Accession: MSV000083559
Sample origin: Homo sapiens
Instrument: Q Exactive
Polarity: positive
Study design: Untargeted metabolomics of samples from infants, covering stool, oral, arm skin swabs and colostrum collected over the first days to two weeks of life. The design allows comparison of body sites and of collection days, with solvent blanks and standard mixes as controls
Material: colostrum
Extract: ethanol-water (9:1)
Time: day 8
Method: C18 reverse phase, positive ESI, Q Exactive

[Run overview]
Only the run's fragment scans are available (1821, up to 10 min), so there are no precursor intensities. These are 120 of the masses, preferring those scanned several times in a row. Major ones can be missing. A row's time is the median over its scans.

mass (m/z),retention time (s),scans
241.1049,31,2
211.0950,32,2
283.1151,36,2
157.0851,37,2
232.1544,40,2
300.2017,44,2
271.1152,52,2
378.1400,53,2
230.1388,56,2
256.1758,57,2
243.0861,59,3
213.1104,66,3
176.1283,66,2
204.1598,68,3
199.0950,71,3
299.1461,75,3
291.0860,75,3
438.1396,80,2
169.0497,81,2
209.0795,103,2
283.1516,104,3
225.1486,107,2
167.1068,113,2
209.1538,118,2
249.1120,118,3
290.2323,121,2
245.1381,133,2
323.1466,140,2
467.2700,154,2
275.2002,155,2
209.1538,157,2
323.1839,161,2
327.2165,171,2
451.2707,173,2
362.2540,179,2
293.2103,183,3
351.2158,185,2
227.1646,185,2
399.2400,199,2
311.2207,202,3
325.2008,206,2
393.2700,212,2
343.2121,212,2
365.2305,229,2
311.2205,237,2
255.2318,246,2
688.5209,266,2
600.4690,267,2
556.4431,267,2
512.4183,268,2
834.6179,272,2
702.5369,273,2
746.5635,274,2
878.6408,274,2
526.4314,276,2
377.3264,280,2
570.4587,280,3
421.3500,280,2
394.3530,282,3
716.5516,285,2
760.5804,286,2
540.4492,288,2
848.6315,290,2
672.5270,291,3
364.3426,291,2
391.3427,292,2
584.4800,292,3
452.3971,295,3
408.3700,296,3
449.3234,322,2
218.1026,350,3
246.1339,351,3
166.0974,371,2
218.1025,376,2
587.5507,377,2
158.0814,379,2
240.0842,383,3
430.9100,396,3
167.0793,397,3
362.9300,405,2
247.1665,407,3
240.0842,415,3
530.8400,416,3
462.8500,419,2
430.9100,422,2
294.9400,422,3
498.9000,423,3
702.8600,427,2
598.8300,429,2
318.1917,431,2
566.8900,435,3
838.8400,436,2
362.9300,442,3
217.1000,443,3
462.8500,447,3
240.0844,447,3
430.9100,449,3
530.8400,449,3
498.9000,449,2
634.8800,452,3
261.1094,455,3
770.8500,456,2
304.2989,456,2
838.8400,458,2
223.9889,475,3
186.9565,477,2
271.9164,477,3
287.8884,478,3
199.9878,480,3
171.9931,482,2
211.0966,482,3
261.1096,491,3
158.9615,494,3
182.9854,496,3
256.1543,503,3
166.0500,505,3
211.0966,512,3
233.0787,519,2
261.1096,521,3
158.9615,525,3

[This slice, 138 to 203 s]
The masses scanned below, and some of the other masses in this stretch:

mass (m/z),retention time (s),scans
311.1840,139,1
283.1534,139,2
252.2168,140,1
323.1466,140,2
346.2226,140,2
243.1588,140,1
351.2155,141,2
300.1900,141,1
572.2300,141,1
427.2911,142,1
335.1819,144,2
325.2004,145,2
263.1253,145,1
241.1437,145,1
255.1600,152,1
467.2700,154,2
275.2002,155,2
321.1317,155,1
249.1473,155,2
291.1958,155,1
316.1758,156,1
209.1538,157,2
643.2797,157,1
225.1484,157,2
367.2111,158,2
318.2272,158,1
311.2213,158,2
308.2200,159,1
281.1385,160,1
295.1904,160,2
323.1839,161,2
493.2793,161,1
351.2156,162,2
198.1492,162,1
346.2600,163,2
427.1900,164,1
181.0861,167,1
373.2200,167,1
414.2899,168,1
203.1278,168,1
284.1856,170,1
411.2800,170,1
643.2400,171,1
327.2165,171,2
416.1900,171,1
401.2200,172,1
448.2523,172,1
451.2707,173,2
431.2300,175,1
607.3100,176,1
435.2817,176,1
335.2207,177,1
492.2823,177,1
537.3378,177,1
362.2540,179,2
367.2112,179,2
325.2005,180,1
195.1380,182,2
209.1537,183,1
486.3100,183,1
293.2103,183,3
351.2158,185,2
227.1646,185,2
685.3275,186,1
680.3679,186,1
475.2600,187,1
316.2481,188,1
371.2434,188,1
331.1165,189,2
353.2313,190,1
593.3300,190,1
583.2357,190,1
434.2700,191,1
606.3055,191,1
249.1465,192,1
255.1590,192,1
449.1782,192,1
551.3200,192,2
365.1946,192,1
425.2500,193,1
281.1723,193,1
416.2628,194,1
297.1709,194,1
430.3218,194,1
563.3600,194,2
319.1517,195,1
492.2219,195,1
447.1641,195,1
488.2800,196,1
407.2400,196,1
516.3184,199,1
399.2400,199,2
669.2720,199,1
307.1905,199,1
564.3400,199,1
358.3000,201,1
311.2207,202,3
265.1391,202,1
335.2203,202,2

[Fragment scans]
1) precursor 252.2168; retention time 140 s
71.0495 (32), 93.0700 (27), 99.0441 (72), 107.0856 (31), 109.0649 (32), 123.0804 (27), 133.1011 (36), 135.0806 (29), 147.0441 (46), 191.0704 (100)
Best ion formula, uncertain: C12H30NO4+. The call may need more than this one scan.
Peaks: 133.1011: C10H13+; 123.0804: C8H11O+; 109.0649: C7H9O+; 107.0856: C8H11+; 99.0441: C5H7O2+; 93.0700: C7H9+; 71.0495: C4H7O+

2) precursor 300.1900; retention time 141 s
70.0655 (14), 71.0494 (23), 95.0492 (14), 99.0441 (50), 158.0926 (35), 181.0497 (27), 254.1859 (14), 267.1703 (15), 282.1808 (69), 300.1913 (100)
Best ion formula, uncertain: C14H26N3O4+.
Peaks: 300.1913: C14H26N3O4+ (precursor); 282.1808: C14H24N3O3+ (loss of H2O); 254.1859: C13H24N3O2+ (loss of CH2O2); 158.0926: C6H12N3O2+; 99.0441: C5H7O2+; 95.0492: C6H7O+; 71.0494: C4H7O+; 70.0655: C4H8N+

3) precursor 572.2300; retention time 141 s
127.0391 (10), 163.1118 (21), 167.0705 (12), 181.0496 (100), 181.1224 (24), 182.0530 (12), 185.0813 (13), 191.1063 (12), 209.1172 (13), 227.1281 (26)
Small ions: 163.1118 C11H15O+, 127.0391 C6H7O3+. No formula scored well. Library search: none.

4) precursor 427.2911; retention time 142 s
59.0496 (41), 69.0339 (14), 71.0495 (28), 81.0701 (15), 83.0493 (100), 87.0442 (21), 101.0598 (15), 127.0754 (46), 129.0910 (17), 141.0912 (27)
C20H43O9+; most likely C20H42O9 as [M+H]+. No structure assigned.
Chance of each structure for C20H42O9 [M+H]+: CC(O)COCC(COCC(C)O)(COCC(C)O)COCC(C)OCC(C)O, p=11%; CC(O)COCC(CO)(COCC(C)OCC(C)O)COCC(C)OCC(C)O, p=7%; none of these, p=82%
Peaks: 141.0912: C8H13O2+; 129.0910: C7H13O2+; 127.0754: C7H11O2+; 101.0598: C5H9O2+; 87.0442: C4H7O2+; 83.0493: C5H7O+; 81.0701: C6H9+; 71.0495: C4H7O+; 69.0339: C4H5O+; 59.0496: C3H7O+

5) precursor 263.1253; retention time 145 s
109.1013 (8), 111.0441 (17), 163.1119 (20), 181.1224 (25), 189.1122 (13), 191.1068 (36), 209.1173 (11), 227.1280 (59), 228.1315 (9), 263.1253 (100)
The ion is C13H20NaO4+. Another ion of the same compound would help confirm this.
Peaks: 263.1253: C13H20NaO4+ (precursor); 227.1280: C12H19O4+ (loss of CHNa); 209.1173: C12H17O3+ (loss of CH3NaO); 191.1068: C12H15O2+; 189.1122: C9H17O4+ (loss of C4H3Na); 181.1224: C11H17O2+ (loss of C2H3NaO2); 163.1119: C11H15O+; 111.0441: C6H7O2+; 109.1013: C8H13+

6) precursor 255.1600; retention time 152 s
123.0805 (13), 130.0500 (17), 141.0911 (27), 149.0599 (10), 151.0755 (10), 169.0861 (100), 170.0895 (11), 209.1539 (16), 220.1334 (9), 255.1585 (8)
C14H23O4+; most likely C14H22O4 as [M+H]+. No structure assigned.
Peaks: 255.1585: C14H23O4+ (precursor); 209.1539: C13H21O2+ (loss of CH2O2); 169.0861: C9H13O3+ (loss of C5H10O); 151.0755: C9H11O2+; 141.0911: C8H13O2+; 123.0805: C8H11O+

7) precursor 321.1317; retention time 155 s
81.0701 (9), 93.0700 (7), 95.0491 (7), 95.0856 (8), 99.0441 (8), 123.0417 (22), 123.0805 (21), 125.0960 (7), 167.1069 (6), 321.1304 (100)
C15H22NaO6+; most likely C15H22O6 as [M+Na]+. No structure assigned.
Peaks: 321.1304: C15H22NaO6+ (precursor); 167.1069: C10H15O2+; 125.0960: C8H13O+; 123.0805: C8H11O+; 123.0417: C5H8NaO2+; 99.0441: C5H7O2+; 95.0856: C7H11+; 95.0491: C6H7O+; 93.0700: C7H9+; 81.0701: C6H9+

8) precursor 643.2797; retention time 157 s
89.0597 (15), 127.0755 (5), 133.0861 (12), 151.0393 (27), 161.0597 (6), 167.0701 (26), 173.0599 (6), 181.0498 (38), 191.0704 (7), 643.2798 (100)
Small ions: 133.0861 C6H13O3+, 127.0755 C7H11O2+, 89.0597 C4H9O2+. Commonly read as 133.0861 (polyethylene glycol unit), 89.0597 (polyethylene glycol unit), though other structures fit. No formula scored well. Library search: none.

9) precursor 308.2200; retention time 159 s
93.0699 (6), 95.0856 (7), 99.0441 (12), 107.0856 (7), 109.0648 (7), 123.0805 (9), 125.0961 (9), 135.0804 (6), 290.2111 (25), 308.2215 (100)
Best ion formula, uncertain: C16H31NNaO3+. Another ion of the same compound would help confirm this.
Peaks: 308.2215: C16H31NNaO3+ (precursor); 135.0804: C9H11O+; 125.0961: C8H13O+; 123.0805: C8H11O+; 109.0648: C7H9O+; 107.0856: C8H11+; 99.0441: C5H7O2+; 95.0856: C7H11+; 93.0699: C7H9+

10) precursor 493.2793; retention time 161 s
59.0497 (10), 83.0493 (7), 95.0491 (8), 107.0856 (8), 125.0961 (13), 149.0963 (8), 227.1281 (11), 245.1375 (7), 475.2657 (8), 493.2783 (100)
Best ion formula, uncertain: C27H41O8+.
Peaks: 493.2783: C27H41O8+ (precursor); 245.1375: C12H21O5+; 227.1281: C12H19O4+; 149.0963: C10H13O+; 125.0961: C8H13O+; 107.0856: C8H11+; 95.0491: C6H7O+; 83.0493: C5H7O+; 59.0497: C3H7O+

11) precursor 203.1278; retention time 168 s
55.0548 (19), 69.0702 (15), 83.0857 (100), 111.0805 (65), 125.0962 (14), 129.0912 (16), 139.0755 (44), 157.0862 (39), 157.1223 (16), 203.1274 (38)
The ion is C10H19O4+. Likely class: Fatty Acyls.
Peaks: 203.1274: C10H19O4+ (precursor); 157.1223: C9H17O2+ (loss of CH2O2); 157.0862: C8H13O3+ (loss of C2H6O); 139.0755: C8H11O2+; 129.0912: C7H13O2+ (loss of C3H6O2); 125.0962: C8H13O+ (loss of C2H6O3); 111.0805: C7H11O+ (loss of C3H8O3); 83.0857: C6H11+; 69.0702: C5H9+; 55.0548: C4H7+

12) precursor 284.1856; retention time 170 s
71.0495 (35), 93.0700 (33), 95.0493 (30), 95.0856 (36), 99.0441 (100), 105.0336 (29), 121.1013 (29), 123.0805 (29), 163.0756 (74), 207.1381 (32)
The ion is C15H26NO4+.
Peaks: 207.1381: C13H19O2+ (loss of C2H7NO2); 123.0805: C8H11O+; 121.1013: C9H13+; 105.0336: C7H5O+; 99.0441: C5H7O2+; 95.0856: C7H11+; 95.0493: C6H7O+; 93.0700: C7H9+; 71.0495: C4H7O+

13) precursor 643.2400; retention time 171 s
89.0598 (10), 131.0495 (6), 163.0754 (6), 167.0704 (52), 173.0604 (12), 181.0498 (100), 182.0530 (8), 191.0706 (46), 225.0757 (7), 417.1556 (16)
C33H39O13+; most likely C33H38O13 as [M+H]+. No structure assigned.
Peaks: 417.1556: C22H25O8+; 225.0757: C11H13O5+; 191.0706: C11H11O3+; 181.0498: C9H9O4+; 173.0604: C11H9O2+; 167.0704: C9H11O3+; 163.0754: C10H11O2+; 131.0495: C9H7O+; 89.0598: C4H9O2+

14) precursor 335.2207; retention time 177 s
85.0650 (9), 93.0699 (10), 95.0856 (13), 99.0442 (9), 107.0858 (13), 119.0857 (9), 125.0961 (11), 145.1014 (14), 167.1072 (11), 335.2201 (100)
The ion is C20H31O4+.
Peaks: 335.2201: C20H31O4+ (precursor); 167.1072: C10H15O2+; 145.1014: C11H13+; 125.0961: C8H13O+; 119.0857: C9H11+; 107.0858: C8H11+; 99.0442: C5H7O2+; 95.0856: C7H11+; 93.0699: C7H9+; 85.0650: C5H9O+

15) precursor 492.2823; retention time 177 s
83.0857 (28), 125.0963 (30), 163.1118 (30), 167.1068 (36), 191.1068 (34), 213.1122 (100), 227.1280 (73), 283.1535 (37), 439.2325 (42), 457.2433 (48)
Best ion formula, uncertain: C23H42NO10+.
Peaks: 457.2433: C23H37O9+ (loss of H2O + NH3); 439.2325: C23H35O8+ (loss of 2 H2O + NH3); 283.1535: C15H23O5+; 227.1280: C12H19O4+; 213.1122: C11H17O4+; 191.1068: C12H15O2+; 167.1068: C10H15O2+; 163.1118: C11H15O+; 125.0963: C8H13O+; 83.0857: C6H11+

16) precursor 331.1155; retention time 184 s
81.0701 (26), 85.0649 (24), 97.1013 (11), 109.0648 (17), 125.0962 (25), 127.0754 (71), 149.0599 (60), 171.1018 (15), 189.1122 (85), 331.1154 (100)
C16H20NaO6+; most likely C16H20O6 as [M+Na]+. No structure assigned. Another ion of the same compound would help confirm this.
Peaks: 331.1154: C16H20NaO6+ (precursor); 189.1122: C9H17O4+; 171.1018: C9H15O3+; 149.0599: C9H9O2+; 127.0754: C7H11O2+; 125.0962: C8H13O+; 109.0648: C7H9O+; 97.1013: C7H13+; 85.0649: C5H9O+; 81.0701: C6H9+

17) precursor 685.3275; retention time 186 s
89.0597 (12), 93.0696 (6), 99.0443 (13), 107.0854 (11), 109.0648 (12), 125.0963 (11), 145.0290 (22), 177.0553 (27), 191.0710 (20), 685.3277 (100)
Small ions: 125.0963 C8H13O+, 109.0648 C7H9O+, 107.0854 C8H11+, 99.0443 C5H7O2+, 93.0696 C7H9+, 89.0597 C4H9O2+. Commonly read as 89.0597 (polyethylene glycol unit), though other structures fit. No formula scored well. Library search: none.

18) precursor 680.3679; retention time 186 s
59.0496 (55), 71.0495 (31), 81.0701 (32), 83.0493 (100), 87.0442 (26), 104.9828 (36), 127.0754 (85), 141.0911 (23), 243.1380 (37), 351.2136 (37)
Small ions: 141.0911 C8H13O2+, 127.0754 C7H11O2+, 87.0442 C4H7O2+, 83.0493 C5H7O+, 81.0701 C6H9+, 71.0495 C4H7O+, 59.0496 C3H7O+. Tentative formulas, best first: C32H58NO12S+, score 0.20. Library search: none.

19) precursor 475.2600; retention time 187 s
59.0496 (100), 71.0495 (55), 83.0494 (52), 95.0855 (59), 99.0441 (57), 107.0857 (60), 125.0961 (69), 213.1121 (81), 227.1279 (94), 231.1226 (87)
Small ions: 125.0961 C8H13O+, 107.0857 C8H11+, 99.0441 C5H7O2+, 95.0855 C7H11+, 83.0494 C5H7O+, 71.0495 C4H7O+, 59.0496 C3H7O+. No formula scored well. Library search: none.

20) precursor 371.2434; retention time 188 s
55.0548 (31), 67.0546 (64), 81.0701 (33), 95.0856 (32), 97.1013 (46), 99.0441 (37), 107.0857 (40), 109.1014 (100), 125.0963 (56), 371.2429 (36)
C20H35O6+; most likely C20H34O6 as [M+H]+. No structure assigned.
Peaks: 371.2429: C20H35O6+ (precursor); 125.0963: C8H13O+; 109.1014: C8H13+; 107.0857: C8H11+; 99.0441: C5H7O2+; 97.1013: C7H13+; 95.0856: C7H11+; 81.0701: C6H9+; 67.0546: C5H7+; 55.0548: C4H7+

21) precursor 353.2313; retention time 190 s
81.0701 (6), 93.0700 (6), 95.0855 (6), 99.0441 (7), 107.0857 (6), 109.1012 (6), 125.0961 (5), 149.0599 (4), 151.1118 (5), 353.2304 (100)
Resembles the [M+H]+ spectrum of Sterebin A (CC(=O)C=CC1C(C)(O)C(O)C(O)C2C(C)(C)CCCC21C, m/z 311.2217); the precursor differs by +C2H2O. Formula C20H32O5, [M+H]+. The formula is firmer than the structure.
Peaks: 353.2304: C20H33O5+ (precursor); 151.1118: C10H15O+; 149.0599: C9H9O2+; 125.0961: C8H13O+; 109.1012: C8H13+; 107.0857: C8H11+; 99.0441: C5H7O2+; 95.0855: C7H11+; 93.0700: C7H9+; 81.0701: C6H9+

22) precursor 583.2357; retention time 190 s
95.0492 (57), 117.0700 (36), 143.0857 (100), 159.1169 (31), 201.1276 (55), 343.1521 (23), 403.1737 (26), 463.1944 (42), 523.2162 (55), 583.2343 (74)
Best ion formula, uncertain: C26H40NaO13+.
Peaks: 583.2343: C26H40NaO13+ (precursor); 523.2162: C24H36NaO11+ (loss of C2H4O2); 463.1944: C22H32NaO9+; 403.1737: C20H28NaO7+; 343.1521: C18H24NaO5+; 201.1276: C14H17O+; 159.1169: C12H15+; 143.0857: C11H11+; 117.0700: C9H9+; 95.0492: C6H7O+

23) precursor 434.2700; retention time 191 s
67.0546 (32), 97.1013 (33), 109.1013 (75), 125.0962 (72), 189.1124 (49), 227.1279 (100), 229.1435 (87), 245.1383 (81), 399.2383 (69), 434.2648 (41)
Small ions: 125.0962 C8H13O+, 109.1013 C8H13+, 97.1013 C7H13+, 67.0546 C5H7+. No formula scored well. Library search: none.

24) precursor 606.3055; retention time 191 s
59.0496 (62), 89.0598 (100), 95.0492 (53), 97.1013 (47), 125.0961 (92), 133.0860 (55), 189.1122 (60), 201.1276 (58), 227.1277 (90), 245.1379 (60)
Small ions: 133.0860 C6H13O3+, 125.0961 C8H13O+, 97.1013 C7H13+, 95.0492 C6H7O+, 89.0598 C4H9O2+, 59.0496 C3H7O+. Commonly read as 133.0860 (polyethylene glycol unit), 89.0598 (polyethylene glycol unit), though other structures fit. Tentative formulas, best first: C35H44NO8+, score 0.25; C28H49NO11P+, score 0.15. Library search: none.

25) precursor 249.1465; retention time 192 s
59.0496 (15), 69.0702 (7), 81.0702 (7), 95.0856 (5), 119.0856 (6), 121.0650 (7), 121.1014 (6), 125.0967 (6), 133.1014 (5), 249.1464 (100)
C13H22NaO3+; most likely C13H22O3 as [M+Na]+. No structure assigned. Another ion of the same compound would help confirm this.
Peaks: 249.1464: C13H22NaO3+ (precursor); 133.1014: C10H13+; 125.0967: C8H13O+; 121.1014: C9H13+; 121.0650: C8H9O+; 119.0856: C9H11+; 95.0856: C7H11+; 81.0702: C6H9+; 69.0702: C5H9+; 59.0496: C3H7O+

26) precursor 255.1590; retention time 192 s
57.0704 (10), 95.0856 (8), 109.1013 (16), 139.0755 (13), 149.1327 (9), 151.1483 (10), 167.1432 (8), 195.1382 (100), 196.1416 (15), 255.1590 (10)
C14H23O4+; most likely C14H22O4 as [M+H]+. No structure assigned.
Peaks: 255.1590: C14H23O4+ (precursor); 195.1382: C12H19O2+ (loss of C2H4O2); 167.1432: C11H19O+ (loss of C3H4O3); 151.1483: C11H19+; 149.1327: C11H17+; 139.0755: C8H11O2+; 109.1013: C8H13+; 95.0856: C7H11+; 57.0704: C4H9+

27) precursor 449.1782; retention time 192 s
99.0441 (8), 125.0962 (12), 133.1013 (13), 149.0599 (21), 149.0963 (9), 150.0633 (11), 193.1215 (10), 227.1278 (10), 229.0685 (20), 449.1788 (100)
Best ion formula, uncertain: C21H30NaO9+.
Peaks: 449.1788: C21H30NaO9+ (precursor); 229.0685: C8H14NaO6+; 227.1278: C12H19O4+; 193.1215: C12H17O2+; 149.0963: C10H13O+; 149.0599: C9H9O2+; 133.1013: C10H13+; 125.0962: C8H13O+; 99.0441: C5H7O2+

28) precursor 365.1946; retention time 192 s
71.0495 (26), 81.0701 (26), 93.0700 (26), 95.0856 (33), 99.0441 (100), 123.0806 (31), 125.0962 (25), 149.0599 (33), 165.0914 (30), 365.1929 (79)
C18H30NaO6+; most likely C18H30O6 as [M+Na]+. No structure assigned. A better scan would help confirm this.
Peaks: 365.1929: C18H30NaO6+ (precursor); 165.0914: C10H13O2+; 149.0599: C9H9O2+; 125.0962: C8H13O+; 123.0806: C8H11O+; 99.0441: C5H7O2+; 95.0856: C7H11+; 93.0700: C7H9+; 81.0701: C6H9+; 71.0495: C4H7O+

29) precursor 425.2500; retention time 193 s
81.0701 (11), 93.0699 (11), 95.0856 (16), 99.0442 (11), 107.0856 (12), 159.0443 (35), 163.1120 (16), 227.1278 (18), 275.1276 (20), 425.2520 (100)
Best ion formula, uncertain: C21H38NaO7+. A better scan would help confirm this.
Peaks: 425.2520: C21H38NaO7+ (precursor); 227.1278: C12H19O4+; 163.1120: C11H15O+; 159.0443: C10H7O2+; 107.0856: C8H11+; 99.0442: C5H7O2+; 95.0856: C7H11+; 93.0699: C7H9+; 81.0701: C6H9+

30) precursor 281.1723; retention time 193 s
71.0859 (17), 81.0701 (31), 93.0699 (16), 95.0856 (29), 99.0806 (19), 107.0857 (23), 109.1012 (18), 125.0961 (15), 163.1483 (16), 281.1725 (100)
The ion is C14H26NaO4+. A better scan would help confirm this.
Chance of each structure for C14H26O4 [M+Na]+: Tetradecanedioic acid, O=C(O)CCCCCCCCCCCCC(=O)O, p=14%; none of these, p=86%
Peaks: 281.1725: C14H26NaO4+ (precursor); 163.1483: C12H19+; 125.0961: C8H13O+; 109.1012: C8H13+; 107.0857: C8H11+; 99.0806: C6H11O+; 95.0856: C7H11+; 93.0699: C7H9+; 81.0701: C6H9+; 71.0859: C5H11+

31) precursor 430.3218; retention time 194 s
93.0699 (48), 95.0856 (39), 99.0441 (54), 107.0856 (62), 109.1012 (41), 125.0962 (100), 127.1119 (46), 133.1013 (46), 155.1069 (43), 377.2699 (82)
Small ions: 155.1069 C9H15O2+, 133.1013 C10H13+, 127.1119 C8H15O+, 125.0962 C8H13O+, 109.1012 C8H13+, 107.0856 C8H11+, 99.0441 C5H7O2+, 95.0856 C7H11+, 93.0699 C7H9+. No formula scored well. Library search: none.

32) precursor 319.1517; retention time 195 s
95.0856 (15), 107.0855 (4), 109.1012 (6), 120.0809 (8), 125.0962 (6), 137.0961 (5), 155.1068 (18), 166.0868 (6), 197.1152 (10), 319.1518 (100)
Small ions: 166.0868 C9H12NO2+, 155.1068 C9H15O2+, 137.0961 C9H13O+, 125.0962 C8H13O+, 120.0809 C8H10N+, 109.1012 C8H13+, 107.0855 C8H11+, 95.0856 C7H11+. Commonly read as 120.0809 (phenylalanine immonium), though other structures fit. No formula scored well. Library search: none.

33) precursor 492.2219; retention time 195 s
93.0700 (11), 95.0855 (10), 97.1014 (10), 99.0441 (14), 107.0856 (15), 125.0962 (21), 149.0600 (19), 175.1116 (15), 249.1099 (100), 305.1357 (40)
Best ion formula, uncertain: C25H34NO9+. A better scan would help confirm this.

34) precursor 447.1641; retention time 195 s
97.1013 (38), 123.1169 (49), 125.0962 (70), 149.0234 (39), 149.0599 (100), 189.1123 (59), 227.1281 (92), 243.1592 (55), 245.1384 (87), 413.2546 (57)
Small ions: 125.0962 C8H13O+, 123.1169 C9H15+, 97.1013 C7H13+. Tentative formulas, best first: C23H27O9+, score 0.39. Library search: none.

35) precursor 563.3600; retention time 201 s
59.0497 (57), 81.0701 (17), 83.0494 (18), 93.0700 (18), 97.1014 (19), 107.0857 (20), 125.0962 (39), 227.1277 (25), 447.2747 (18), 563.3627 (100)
Small ions: 125.0962 C8H13O+, 107.0857 C8H11+, 97.1014 C7H13+, 93.0700 C7H9+, 83.0494 C5H7O+, 81.0701 C6H9+, 59.0497 C3H7O+. Tentative formulas, best first: C32H51O8+, score 0.25. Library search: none.

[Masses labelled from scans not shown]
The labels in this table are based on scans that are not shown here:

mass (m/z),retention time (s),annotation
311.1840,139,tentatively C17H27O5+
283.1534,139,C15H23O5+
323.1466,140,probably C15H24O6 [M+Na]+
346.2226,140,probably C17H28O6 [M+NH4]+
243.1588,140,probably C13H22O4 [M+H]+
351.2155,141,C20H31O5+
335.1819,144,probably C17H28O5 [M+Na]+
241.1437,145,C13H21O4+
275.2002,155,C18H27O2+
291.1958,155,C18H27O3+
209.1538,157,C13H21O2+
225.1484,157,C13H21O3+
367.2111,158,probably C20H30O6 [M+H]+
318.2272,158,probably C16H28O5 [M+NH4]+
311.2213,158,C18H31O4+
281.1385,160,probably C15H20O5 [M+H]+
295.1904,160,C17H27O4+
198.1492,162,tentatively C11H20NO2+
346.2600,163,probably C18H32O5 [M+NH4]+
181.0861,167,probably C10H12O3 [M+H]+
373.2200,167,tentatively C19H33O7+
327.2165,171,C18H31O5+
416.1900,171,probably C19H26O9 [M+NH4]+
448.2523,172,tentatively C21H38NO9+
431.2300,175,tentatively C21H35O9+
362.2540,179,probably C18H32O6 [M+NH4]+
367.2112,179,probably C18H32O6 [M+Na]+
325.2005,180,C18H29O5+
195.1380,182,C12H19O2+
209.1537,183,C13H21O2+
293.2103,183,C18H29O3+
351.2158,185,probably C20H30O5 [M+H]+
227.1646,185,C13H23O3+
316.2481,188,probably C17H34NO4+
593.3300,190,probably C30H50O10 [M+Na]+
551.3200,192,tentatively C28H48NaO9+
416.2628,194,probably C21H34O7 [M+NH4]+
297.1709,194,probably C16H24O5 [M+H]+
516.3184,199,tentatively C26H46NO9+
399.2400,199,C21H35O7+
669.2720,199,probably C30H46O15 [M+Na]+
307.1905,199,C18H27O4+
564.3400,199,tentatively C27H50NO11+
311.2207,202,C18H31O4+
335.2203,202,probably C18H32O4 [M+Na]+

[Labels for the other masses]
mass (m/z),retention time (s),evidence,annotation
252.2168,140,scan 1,tentatively C12H30NO4+
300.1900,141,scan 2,tentatively C14H26N3O4+
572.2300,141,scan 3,no label
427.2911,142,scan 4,probably C20H42O9 [M+H]+
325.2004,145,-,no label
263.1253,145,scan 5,probably C13H20NaO4+
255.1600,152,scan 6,probably C14H22O4 [M+H]+
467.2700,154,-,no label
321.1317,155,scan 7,probably C15H22O6 [M+Na]+
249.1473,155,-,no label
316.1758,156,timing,probably [M+NH4]+ of the molecule that gives 321.1317 (C15H22O6)
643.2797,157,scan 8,no label
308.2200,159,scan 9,tentatively C16H31NNaO3+
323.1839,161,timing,probably [M+Na]+ of the molecule that gives 318.2272 (C16H28O5)
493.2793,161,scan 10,tentatively C27H41O8+
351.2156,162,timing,probably [M+Na]+ of the molecule that gives 346.2600 (C18H32O5)
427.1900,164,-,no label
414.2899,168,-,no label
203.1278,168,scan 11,C10H19O4+
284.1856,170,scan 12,C15H26NO4+
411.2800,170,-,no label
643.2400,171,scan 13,probably C33H38O13 [M+H]+
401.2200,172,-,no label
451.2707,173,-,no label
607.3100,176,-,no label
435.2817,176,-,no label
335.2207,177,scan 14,C20H31O4+
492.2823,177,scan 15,tentatively C23H42NO10+
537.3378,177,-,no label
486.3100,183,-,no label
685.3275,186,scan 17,no label
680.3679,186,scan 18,no label
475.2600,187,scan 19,no label
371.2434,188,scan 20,probably C20H34O6 [M+H]+
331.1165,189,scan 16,probably C16H20O6 [M+Na]+
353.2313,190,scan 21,probably C20H32O5 [M+H]+
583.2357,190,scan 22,tentatively C26H40NaO13+
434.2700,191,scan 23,no label
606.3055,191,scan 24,no label
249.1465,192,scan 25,probably C13H22O3 [M+Na]+
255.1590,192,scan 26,probably C14H22O4 [M+H]+
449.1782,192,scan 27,tentatively C21H30NaO9+
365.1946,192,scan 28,probably C18H30O6 [M+Na]+
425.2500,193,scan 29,tentatively C21H38NaO7+
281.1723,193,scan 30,probably C14H26NaO4+
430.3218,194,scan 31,no label
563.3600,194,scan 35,no label
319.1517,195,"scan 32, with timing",probably [M+Na]+ of the molecule that gives 297.1709 (C16H24O5)
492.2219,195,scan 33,tentatively C25H34NO9+
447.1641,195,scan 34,no label
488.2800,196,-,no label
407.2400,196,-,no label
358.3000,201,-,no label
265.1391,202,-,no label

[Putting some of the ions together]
- At 155 s, 2 masses probably come from one molecule, C15H22O6: 321.1317 [M+Na]+ and 316.1758 [M+NH4]+.
- At 158 s, 2 masses probably come from one molecule, C16H28O5: 318.2272 [M+NH4]+ and 323.1839 [M+Na]+.
- At 163 s, 2 masses probably come from one molecule, C18H32O5: 346.2600 [M+NH4]+ and 351.2156 [M+Na]+.
- At 194 s, 2 masses probably come from one molecule, C16H24O5: 297.1709 [M+H]+ and 319.1517 [M+Na]+.